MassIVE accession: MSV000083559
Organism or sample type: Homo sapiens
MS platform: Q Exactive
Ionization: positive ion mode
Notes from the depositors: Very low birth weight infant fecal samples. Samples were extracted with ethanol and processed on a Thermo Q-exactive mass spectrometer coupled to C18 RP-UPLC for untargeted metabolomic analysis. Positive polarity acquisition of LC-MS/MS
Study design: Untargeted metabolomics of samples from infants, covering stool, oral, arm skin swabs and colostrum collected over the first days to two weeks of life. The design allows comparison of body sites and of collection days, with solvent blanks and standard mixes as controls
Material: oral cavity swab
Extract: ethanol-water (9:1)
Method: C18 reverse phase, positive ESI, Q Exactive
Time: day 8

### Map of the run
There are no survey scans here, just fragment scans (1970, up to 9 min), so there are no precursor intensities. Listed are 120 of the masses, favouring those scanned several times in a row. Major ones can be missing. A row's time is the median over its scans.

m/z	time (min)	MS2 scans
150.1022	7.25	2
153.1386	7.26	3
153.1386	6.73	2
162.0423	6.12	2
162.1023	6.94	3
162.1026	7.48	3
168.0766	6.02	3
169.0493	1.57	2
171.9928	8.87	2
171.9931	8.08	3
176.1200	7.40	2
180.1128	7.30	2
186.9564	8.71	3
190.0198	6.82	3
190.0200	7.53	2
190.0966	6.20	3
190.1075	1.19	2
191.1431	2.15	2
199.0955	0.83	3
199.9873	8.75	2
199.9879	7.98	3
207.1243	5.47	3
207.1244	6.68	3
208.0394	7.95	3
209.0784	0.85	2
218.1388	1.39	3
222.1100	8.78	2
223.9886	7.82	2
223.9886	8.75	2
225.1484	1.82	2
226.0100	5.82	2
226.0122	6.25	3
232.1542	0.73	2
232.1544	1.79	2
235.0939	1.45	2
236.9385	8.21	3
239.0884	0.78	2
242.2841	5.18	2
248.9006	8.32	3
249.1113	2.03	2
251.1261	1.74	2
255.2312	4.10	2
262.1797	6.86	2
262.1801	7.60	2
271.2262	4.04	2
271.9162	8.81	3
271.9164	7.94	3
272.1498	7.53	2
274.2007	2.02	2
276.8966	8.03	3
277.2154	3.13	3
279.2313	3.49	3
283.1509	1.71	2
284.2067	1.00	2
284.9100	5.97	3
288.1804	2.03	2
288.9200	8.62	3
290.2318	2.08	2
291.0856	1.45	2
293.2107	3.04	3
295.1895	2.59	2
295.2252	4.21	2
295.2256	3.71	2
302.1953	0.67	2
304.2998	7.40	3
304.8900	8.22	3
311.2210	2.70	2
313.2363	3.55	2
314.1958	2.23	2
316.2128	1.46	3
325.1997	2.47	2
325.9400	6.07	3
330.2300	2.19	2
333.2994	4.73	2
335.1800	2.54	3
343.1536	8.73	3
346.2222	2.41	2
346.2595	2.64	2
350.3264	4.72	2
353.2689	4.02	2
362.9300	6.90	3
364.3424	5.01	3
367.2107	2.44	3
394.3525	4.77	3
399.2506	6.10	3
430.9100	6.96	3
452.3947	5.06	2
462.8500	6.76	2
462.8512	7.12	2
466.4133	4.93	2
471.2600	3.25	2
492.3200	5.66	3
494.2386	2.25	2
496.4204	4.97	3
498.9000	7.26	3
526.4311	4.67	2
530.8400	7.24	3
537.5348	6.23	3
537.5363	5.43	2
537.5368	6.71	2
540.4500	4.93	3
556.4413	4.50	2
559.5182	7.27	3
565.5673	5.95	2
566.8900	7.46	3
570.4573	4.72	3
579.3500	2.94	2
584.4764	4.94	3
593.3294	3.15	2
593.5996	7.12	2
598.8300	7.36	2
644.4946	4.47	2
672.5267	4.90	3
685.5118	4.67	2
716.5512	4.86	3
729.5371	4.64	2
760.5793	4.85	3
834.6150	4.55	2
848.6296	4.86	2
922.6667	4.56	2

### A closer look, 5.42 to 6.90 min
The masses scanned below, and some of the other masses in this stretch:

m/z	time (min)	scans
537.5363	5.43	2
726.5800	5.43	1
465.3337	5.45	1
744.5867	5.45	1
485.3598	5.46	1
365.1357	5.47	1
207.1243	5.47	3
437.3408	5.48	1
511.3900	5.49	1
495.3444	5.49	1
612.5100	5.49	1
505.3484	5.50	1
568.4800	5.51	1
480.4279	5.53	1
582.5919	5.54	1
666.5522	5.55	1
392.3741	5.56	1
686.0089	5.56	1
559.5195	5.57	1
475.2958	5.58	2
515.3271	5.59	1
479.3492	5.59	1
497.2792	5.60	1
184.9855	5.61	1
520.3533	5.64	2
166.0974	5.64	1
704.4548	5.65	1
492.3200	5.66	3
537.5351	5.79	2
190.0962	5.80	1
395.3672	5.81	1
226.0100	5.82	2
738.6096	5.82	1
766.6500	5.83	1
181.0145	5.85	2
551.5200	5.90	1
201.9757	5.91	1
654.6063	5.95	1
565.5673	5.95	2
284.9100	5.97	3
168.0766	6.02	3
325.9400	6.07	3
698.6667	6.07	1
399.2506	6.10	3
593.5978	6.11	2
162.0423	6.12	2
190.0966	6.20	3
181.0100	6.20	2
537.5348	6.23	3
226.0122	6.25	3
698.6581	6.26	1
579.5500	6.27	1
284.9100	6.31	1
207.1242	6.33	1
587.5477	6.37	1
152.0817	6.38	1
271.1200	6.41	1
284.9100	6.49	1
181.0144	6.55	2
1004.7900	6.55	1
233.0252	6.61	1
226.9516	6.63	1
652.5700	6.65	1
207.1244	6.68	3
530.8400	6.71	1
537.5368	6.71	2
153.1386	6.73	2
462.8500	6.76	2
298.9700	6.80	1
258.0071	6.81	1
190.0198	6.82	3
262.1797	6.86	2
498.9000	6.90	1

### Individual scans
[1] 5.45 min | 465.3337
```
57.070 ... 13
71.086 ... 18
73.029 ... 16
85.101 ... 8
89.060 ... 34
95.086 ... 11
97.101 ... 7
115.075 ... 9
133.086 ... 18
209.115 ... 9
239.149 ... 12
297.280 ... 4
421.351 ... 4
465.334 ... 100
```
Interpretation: Tentative composition C29H46NaO3+. This ion alone may not settle the call.
Annotated peaks: 57.070 C4H9+ | 71.086 C5H11+ | 73.029 C3H5O2+ | 85.101 C6H13+ | 95.086 C7H11+ | 97.101 C7H13+ | 115.075 C6H11O2+ | 209.115 C10H18NaO3+ | 297.280 C19H37O2+ | 465.334 precursor

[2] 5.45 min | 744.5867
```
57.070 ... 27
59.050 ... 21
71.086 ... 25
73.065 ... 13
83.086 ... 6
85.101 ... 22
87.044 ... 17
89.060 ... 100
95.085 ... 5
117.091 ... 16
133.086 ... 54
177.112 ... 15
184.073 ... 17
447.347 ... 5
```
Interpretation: [M+NH4]+ of C38H78O12; a weak lead is CCCCCCCCCCCCCCCCOCCOCCOCCOCCOCCOCCOCCOCCOCCOCCOCCO or something close to it.
Annotated peaks: 57.070 C4H9+ | 59.050 C3H7O+ | 71.086 C5H11+ | 73.065 C4H9O+ | 83.086 C6H11+ | 85.101 C6H13+ | 87.044 C4H7O2+ | 89.060 C4H9O2+ | 95.085 C7H11+ | 117.091 C6H13O2+ | 133.086 C6H13O3+ | 177.112 C8H17O4+

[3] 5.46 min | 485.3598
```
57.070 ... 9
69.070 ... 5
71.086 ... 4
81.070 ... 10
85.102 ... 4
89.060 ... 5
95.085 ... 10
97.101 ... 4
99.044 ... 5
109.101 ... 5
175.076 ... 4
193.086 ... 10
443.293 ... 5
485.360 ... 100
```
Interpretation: Tentative composition C29H50NaO4+.
Annotated peaks: 57.070 C4H9+ | 69.070 C5H9+ | 71.086 C5H11+ | 81.070 C6H9+ | 85.102 C6H13+ | 95.085 C7H11+ | 97.101 C7H13+ | 99.044 C5H7O2+ | 109.101 C8H13+ | 175.076 C11H11O2+ | 193.086 C11H13O3+ | 485.360 precursor

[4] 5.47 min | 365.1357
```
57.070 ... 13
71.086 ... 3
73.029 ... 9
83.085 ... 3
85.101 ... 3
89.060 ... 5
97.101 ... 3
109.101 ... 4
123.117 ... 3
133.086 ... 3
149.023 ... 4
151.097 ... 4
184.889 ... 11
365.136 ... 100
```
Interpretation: Tentative composition C20H22NaO5+.
Annotated peaks: 57.070 C4H9+ | 71.086 C5H11+ | 73.029 C3H5O2+ | 83.085 C6H11+ | 85.101 C6H13+ | 97.101 C7H13+ | 109.101 C8H13+ | 123.117 C9H15+ | 149.023 C8H5O3+ | 151.097 C6H15O4+ | 365.136 precursor

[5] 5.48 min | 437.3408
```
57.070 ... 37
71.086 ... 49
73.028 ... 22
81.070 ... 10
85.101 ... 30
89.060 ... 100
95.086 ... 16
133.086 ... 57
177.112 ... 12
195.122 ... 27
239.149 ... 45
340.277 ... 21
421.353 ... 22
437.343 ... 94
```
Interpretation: Tentative composition C30H45O2+. This ion alone may not settle the call.
Annotated peaks: 57.070 C4H9+ | 71.086 C5H11+ | 73.028 C3H5O2+ | 81.070 C6H9+ | 85.101 C6H13+ | 95.086 C7H11+ | 340.277 C24H36O+• | 437.343 precursor

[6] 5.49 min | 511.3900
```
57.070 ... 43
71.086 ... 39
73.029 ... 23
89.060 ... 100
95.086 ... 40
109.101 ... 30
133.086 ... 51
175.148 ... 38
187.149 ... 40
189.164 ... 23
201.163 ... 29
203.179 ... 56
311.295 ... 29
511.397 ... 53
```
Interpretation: Fragments with one fitting formula: 109.101 C8H13+, 95.086 C7H11+, 89.060 C4H9O2+, 73.029 C3H5O2+, 71.086 C5H11+, 57.070 C4H9+. Commonly read as 89.060 (polyethylene glycol unit), though other structures fit.

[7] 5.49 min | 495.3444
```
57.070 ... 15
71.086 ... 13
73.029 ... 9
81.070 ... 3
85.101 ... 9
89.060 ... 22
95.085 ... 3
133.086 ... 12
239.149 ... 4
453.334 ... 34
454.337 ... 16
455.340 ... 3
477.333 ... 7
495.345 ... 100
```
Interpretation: Ion C30H48NaO4+, likely [M+Na]+ of C30H48O4; structure open.
Candidates for C30H48O4 [M+Na]+, with the chance of each: CC(=O)Oc1cccc(CC=C(C)CCCC(C)CCCC(C)CCCC(C)C)c1OC(C)=O: 0.08 | CC(=O)Oc1ccc(CC=C(C)CCCC(C)CCCC(C)CCCC(C)C)cc1OC(C)=O: 0.06 | CC(=O)Oc1ccc(OC(C)=O)c(CC=C(C)CCCC(C)CCCC(C)CCCC(C)C)c1: 0.05 | something else: 0.81
Annotated peaks: 57.070 C4H9+ | 71.086 C5H11+ | 73.029 C3H5O2+ | 81.070 C6H9+ | 85.101 C6H13+ | 95.085 C7H11+ | 453.334 C28H46NaO3+ (C2H2O lost) | 477.333 C30H46NaO3+ (H2O lost) | 495.345 precursor

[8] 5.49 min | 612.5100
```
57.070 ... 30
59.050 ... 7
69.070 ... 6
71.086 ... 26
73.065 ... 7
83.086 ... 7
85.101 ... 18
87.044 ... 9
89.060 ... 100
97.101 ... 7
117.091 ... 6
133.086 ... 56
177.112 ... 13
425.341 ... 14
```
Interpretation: Fragments with one fitting formula: 97.101 C7H13+, 89.060 C4H9O2+, 87.044 C4H7O2+, 85.101 C6H13+, 83.086 C6H11+, 71.086 C5H11+, 69.070 C5H9+, 59.050 C3H7O+, 57.070 C4H9+. Commonly read as 89.060 (polyethylene glycol unit), though other structures fit.

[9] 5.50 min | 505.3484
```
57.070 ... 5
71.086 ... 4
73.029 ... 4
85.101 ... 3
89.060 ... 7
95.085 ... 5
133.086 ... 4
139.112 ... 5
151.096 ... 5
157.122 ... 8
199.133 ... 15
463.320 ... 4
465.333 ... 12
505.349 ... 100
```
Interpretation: Ion C28H50NaO6+, likely [M+Na]+ of C28H50O6; structure open. This ion alone may not settle the call.
Annotated peaks: 57.070 C4H9+ | 71.086 C5H11+ | 73.029 C3H5O2+ | 85.101 C6H13+ | 95.085 C7H11+ | 139.112 C9H15O+ | 151.096 C6H15O4+ | 157.122 C9H17O2+ | 199.133 C11H19O3+ | 505.349 precursor

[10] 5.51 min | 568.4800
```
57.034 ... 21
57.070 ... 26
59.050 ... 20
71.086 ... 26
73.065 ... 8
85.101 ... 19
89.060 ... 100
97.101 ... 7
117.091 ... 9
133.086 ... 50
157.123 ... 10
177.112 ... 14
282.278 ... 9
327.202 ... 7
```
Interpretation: [M+NH4]+ of C30H62O8; a weak lead is CCCCCCCCCCCCCCCCOCCOCCOCCOCCOCCOCCOCCO or something close to it.
Annotated peaks: 57.034 C3H5O+ | 57.070 C4H9+ | 59.050 C3H7O+ | 71.086 C5H11+ | 73.065 C4H9O+ | 85.101 C6H13+ | 97.101 C7H13+ | 117.091 C6H13O2+ | 157.123 C9H17O2+ | 282.278 C18H36NO+ | 327.202 C14H31O8+

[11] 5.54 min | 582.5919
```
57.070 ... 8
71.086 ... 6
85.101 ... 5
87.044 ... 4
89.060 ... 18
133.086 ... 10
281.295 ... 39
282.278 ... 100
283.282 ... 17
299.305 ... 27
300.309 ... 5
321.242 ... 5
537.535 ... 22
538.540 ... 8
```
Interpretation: Tentative composition C36H76N3O2+.
Candidates for C36H72N2O2 [M+NH4]+, with the chance of each: N-[2-(hexadecanoylamino)ethyl]octadecanamide, CCCCCCCCCCCCCCCCCC(=O)NCCNC(=O)CCCCCCCCCCCCCCC: 0.16 | something else: 0.84
Annotated peaks: 57.070 C4H9+ | 71.086 C5H11+ | 85.101 C6H13+ | 281.295 C18H37N2+ | 282.278 C18H36NO+ | 299.305 C18H39N2O+ | 537.535 C34H69N2O2+ (C2H7N lost)

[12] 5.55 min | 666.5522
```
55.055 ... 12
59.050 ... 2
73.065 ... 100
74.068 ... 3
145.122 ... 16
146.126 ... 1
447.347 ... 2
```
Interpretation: Ranked ion formulas (unconfirmed): C36H76NO9+ 0.49. Fragments with one fitting formula: 55.055 C4H7+.

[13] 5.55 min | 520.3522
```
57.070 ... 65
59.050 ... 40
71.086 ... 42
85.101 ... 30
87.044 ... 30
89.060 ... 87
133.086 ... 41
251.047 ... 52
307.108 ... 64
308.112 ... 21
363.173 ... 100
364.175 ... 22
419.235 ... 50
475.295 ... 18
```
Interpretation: Ion C30H51NO4P+, likely [M+NH4]+ of C30H47O4P; structure open.
Candidates for C30H47O4P [M+NH4]+, with the chance of each: bis(2,4-ditert-butylphenyl) ethyl phosphate, CCOP(=O)(Oc1ccc(C(C)(C)C)cc1C(C)(C)C)Oc1ccc(C(C)(C)C)cc1C(C)(C)C: 0.45 | something else: 0.55
Annotated peaks: 57.070 C4H9+ | 59.050 C3H7O+ | 71.086 C5H11+ | 85.101 C6H13+ | 251.047 C12H12O4P+ | 307.108 C16H20O4P+ | 363.173 C20H28O4P+ | 419.235 C24H36O4P+ | 475.295 C28H44O4P+ (C2H7N lost)

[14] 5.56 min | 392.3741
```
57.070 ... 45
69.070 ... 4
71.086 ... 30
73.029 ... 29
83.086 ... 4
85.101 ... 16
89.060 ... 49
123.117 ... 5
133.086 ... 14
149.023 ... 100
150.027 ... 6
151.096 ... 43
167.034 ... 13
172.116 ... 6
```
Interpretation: Ion formula C22H50NO4+; adduct and structure open.
Annotated peaks: 57.070 C4H9+ | 69.070 C5H9+ | 71.086 C5H11+ | 73.029 C3H5O2+ | 83.086 C6H11+ | 85.101 C6H13+ | 123.117 C9H15+ | 151.096 C6H15O4+

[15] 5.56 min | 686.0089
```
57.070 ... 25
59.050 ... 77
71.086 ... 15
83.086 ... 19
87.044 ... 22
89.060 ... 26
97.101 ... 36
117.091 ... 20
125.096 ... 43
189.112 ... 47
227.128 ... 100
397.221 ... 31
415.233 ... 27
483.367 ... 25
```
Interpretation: Fragments with one fitting formula: 97.101 C7H13+, 89.060 C4H9O2+, 87.044 C4H7O2+, 83.086 C6H11+, 71.086 C5H11+, 59.050 C3H7O+, 57.070 C4H9+. Commonly read as 89.060 (polyethylene glycol unit), though other structures fit.

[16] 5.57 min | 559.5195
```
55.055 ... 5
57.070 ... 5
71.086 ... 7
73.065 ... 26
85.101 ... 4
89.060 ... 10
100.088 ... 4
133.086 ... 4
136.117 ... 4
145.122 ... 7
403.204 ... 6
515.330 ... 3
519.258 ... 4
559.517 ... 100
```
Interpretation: Tentative composition C34H68N2NaO2+. This ion alone may not settle the call.
Annotated peaks: 55.055 C4H7+ | 57.070 C4H9+ | 71.086 C5H11+ | 73.065 C4H9O+ | 85.101 C6H13+ | 145.122 C8H17O2+ | 559.517 precursor

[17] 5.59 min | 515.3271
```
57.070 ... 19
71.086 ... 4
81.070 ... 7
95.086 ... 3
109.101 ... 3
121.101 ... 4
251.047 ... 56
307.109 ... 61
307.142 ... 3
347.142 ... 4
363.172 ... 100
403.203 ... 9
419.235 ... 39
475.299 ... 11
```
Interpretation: Tentative composition C31H48O4P+.
Candidates for C31H47O4P [M+H]+, with the chance of each: C=C(C)OP(=O)(Oc1ccc(C(C)(C)C)cc1C(C)(C)C)Oc1ccc(C(C)(C)C)cc1C(C)(C)C (in silico): 0.13 | something else: 0.87
Annotated peaks: 57.070 C4H9+ | 81.070 C6H9+ | 121.101 C9H13+ | 251.047 C12H12O4P+ | 307.109 C16H20O4P+ | 363.172 C20H28O4P+ | 403.203 C23H32O4P+ | 419.235 C24H36O4P+ (C7H12 lost) | 475.299 C28H44O4P+ (C3H4 lost)

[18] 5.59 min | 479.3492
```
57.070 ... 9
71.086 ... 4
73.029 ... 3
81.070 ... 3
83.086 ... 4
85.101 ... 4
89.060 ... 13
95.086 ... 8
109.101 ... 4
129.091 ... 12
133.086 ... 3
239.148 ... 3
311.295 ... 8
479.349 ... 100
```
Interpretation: Ion C30H48NaO3+, likely [M+Na]+ of C30H48O3; structure open. A better scan would help confirm this.
Candidates for C30H48O3 [M+Na]+, with the chance of each: Testosterone undecanoate, CCCCCCCCCCC(=O)OC1CCC2C3CCC4=CC(=O)CCC4(C)C3CCC12C: 0.34 | Nandrolone laurate, CCCCCCCCCCCC(=O)OC1CCC2C3CCC4=CC(=O)CCC4C3CCC12C: 0.18 | CC(=CCC(=O)C1=C(C)C(=O)C(C)=C(C)C1=O)CCCC(C)CCCC(C)CCCC(C)C: 0.06 | CC(C)CCCC(C)C1CCC2C3CCC4CC5(CCC4(C)C3CCC12C)CC(=O)OC5=O: 0.03 | something else: 0.39
Annotated peaks: 57.070 C4H9+ | 71.086 C5H11+ | 73.029 C3H5O2+ | 81.070 C6H9+ | 83.086 C6H11+ | 85.101 C6H13+ | 95.086 C7H11+ | 109.101 C8H13+ | 129.091 C7H13O2+ | 311.295 C20H39O2+ | 479.349 precursor

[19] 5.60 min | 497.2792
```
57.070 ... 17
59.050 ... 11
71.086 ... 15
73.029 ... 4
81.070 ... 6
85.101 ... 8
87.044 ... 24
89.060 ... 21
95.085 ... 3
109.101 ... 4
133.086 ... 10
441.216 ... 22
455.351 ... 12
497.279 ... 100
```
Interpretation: Ion C28H43NaO4P+, likely [M+Na]+ of C28H43O4P; structure open. This ion alone may not settle the call.
Annotated peaks: 57.070 C4H9+ | 59.050 C3H7O+ | 71.086 C5H11+ | 81.070 C6H9+ | 85.101 C6H13+ | 95.085 C7H11+ | 109.101 C8H13+ | 441.216 C24H35NaO4P+ (C4H8 lost) | 497.279 precursor

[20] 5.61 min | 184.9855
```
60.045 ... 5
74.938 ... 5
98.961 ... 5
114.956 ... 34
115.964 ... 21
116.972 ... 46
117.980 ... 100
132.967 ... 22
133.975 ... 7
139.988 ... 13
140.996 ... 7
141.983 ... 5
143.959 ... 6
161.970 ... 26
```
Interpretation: Reads as inorganic or metal-containing ion.

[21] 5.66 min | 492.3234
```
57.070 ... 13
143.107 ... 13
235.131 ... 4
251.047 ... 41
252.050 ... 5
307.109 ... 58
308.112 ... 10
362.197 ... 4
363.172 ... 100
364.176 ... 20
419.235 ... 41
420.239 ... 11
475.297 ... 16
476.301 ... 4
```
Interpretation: Elutes with scan 19, and together they fit one molecule, C28H43O4P, as [M+Na]+ there and [M+NH4]+ here. [M+NH4]+ of C28H43O4P; best candidate, uncertain: bis(2,4-ditert-butylphenyl) hydrogen phosphate, CC(C)(C)c1ccc(OP(=O)(O)Oc2ccc(C(C)(C)C)cc2C(C)(C)C)c(C(C)(C)C)c1. Likely class: Organic phosphoric acids and derivatives.
Candidates for C28H43O4P [M+NH4]+, with the chance of each: bis(2,4-ditert-butylphenyl) hydrogen phosphate, CC(C)(C)c1ccc(OP(=O)(O)Oc2ccc(C(C)(C)C)cc2C(C)(C)C)c(C(C)(C)C)c1: 0.64 | bis(2,6-ditert-butylphenyl) hydrogen phosphate, CC(C)(C)c1cccc(C(C)(C)C)c1OP(=O)(O)Oc1c(C(C)(C)C)cccc1C(C)(C)C: 0.04 | bis(3,5-ditert-butylphenyl) hydrogen phosphate, CC(C)(C)c1cc(OP(=O)(O)Oc2cc(C(C)(C)C)cc(C(C)(C)C)c2)cc(C(C)(C)C)c1: 0.03 | something else: 0.29
Annotated peaks: 57.070 C4H9+ | 251.047 C12H12O4P+ | 307.109 C16H20O4P+ | 363.172 C20H28O4P+ | 419.235 C24H36O4P+ (C4H11N lost) | 475.297 C28H44O4P+ (NH3 lost)

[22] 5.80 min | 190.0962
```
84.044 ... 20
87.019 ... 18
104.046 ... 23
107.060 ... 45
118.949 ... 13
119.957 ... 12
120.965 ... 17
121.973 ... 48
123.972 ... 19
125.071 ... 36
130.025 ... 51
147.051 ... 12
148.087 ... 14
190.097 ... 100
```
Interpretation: Ion C10H12N3O+, likely [M+H]+ of C10H11N3O; structure open.

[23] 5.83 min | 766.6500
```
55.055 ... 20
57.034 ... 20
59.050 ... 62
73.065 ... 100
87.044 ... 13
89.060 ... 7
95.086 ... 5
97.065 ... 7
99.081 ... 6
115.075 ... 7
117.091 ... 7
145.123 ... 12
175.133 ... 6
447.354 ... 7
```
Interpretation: Fragments with one fitting formula: 95.086 C7H11+, 89.060 C4H9O2+, 87.044 C4H7O2+, 59.050 C3H7O+, 57.034 C3H5O+, 55.055 C4H7+.

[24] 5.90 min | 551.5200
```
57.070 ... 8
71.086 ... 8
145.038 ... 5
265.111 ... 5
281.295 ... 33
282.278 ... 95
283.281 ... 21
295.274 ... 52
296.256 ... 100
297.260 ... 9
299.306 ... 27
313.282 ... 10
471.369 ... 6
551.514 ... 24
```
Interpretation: Fragments with one fitting formula: 71.086 C5H11+, 57.070 C4H9+.

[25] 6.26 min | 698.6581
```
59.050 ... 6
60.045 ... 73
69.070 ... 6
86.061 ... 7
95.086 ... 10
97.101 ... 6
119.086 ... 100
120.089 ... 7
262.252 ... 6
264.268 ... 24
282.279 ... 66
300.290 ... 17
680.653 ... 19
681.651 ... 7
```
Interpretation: Tentative composition C43H86NO5+. What was isolated is the M+2 isotope of that ion.

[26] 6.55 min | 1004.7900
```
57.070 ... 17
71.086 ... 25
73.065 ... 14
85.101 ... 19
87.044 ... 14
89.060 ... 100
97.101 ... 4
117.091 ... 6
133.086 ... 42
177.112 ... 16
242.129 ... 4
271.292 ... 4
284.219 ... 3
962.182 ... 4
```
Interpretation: Fragments with one fitting formula: 89.060 C4H9O2+, 87.044 C4H7O2+, 85.101 C6H13+, 71.086 C5H11+, 57.070 C4H9+. Commonly read as 89.060 (polyethylene glycol unit), though other structures fit.

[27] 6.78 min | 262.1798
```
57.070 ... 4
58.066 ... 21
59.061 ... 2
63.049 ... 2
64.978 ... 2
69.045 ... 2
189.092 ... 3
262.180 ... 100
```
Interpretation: Tentative composition C16H24NO2+.
Candidates for C16H23NO2 [M+H]+, with the chance of each: (2,2,6,6-tetramethylpiperidin-4-yl) benzoate, CC1(C)CC(OC(=O)c2ccccc2)CC(C)(C)N1: 0.15 | something else: 0.85
Annotated peaks: 57.070 C4H9+ | 58.066 C3H8N+ | 189.092 C12H13O2+ (C4H11N lost) | 262.180 precursor

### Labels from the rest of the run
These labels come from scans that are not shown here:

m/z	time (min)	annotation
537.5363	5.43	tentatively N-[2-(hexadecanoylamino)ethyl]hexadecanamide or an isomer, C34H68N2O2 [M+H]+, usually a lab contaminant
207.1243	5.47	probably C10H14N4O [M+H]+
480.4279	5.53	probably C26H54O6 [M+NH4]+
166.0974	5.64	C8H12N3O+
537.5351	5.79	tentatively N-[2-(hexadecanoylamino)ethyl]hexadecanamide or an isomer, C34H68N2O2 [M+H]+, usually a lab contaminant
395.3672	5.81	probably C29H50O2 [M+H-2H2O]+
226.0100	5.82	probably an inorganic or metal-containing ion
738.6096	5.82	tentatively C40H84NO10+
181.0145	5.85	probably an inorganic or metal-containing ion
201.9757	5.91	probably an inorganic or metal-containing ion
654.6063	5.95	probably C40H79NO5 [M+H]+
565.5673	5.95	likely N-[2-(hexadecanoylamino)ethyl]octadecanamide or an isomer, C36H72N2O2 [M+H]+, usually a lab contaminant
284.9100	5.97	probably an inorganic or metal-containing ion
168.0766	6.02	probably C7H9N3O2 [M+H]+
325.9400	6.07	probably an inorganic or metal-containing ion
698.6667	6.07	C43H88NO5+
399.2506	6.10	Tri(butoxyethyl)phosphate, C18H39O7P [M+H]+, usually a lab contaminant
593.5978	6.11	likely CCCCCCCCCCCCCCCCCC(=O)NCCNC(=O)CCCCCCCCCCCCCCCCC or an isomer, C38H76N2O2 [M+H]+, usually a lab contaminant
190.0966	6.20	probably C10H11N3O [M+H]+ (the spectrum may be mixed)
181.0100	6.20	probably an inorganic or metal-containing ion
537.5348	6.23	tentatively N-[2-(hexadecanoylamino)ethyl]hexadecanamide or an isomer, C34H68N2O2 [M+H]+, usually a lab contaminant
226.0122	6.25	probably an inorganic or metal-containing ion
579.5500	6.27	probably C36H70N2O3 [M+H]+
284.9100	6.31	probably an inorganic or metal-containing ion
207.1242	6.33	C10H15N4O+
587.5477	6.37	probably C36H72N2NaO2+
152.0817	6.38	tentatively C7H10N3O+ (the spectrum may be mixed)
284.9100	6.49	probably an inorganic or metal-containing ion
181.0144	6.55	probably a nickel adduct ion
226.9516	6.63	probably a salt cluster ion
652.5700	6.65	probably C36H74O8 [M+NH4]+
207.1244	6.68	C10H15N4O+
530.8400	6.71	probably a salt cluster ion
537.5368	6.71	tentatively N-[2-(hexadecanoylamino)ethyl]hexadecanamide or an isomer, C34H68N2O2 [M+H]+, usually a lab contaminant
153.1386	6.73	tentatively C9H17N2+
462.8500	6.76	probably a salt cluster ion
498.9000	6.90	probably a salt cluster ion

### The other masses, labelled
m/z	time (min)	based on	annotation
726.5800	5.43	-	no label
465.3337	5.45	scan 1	tentatively C29H46NaO3+
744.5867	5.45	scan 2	tentatively CCCCCCCCCCCCCCCCOCCOCCOCCOCCOCCOCCOCCOCCOCCOCCOCCO or an isomer, C38H78O12 [M+NH4]+, usually a lab contaminant
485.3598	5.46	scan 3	tentatively C29H50NaO4+
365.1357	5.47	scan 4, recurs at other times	tentatively C20H22NaO5+ (perhaps background, or a peak's tail)
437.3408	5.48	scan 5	tentatively C30H45O2+
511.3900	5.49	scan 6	no label
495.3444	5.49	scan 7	probably C30H48O4 [M+Na]+
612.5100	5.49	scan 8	no label
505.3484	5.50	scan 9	probably C28H50O6 [M+Na]+
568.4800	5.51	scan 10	tentatively CCCCCCCCCCCCCCCCOCCOCCOCCOCCOCCOCCOCCO or an isomer, C30H62O8 [M+NH4]+, usually a lab contaminant
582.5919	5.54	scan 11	tentatively C36H76N3O2+
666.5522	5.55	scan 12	no label
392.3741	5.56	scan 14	C22H50NO4+
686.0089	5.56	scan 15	no label
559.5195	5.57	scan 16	tentatively C34H68N2NaO2+
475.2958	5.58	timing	probably [M+H]+ of the molecule that gives 492.3200 (C28H43O4P), usually a lab contaminant
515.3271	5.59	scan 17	tentatively C31H48O4P+
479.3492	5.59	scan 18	probably C30H48O3 [M+Na]+
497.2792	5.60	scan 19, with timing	probably [M+Na]+ of the molecule that gives 492.3200 (C28H43O4P), usually a lab contaminant
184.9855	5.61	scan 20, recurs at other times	probably an inorganic or metal-containing ion (perhaps background, or a peak's tail)
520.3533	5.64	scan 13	probably C30H47O4P [M+NH4]+
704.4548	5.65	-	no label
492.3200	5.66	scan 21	tentatively bis(2,4-ditert-butylphenyl) hydrogen phosphate, C28H43O4P [M+NH4]+, usually a lab contaminant
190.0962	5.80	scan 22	probably C10H11N3O [M+H]+
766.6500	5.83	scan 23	no label
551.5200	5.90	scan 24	no label
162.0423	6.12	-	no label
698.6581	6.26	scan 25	perhaps an isotope peak of C43H86NO5+
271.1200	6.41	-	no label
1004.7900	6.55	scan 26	no label
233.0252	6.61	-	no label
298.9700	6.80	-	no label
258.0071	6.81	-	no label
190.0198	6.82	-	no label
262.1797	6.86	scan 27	tentatively C16H24NO2+

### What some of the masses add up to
- At 5.66 min, 3 masses probably come from one molecule, tentatively bis(2,4-ditert-butylphenyl) hydrogen phosphate (C28H43O4P), usually a lab contaminant: 492.3200 [M+NH4]+, 475.2958 [M+H]+ and 497.2792 [M+Na]+.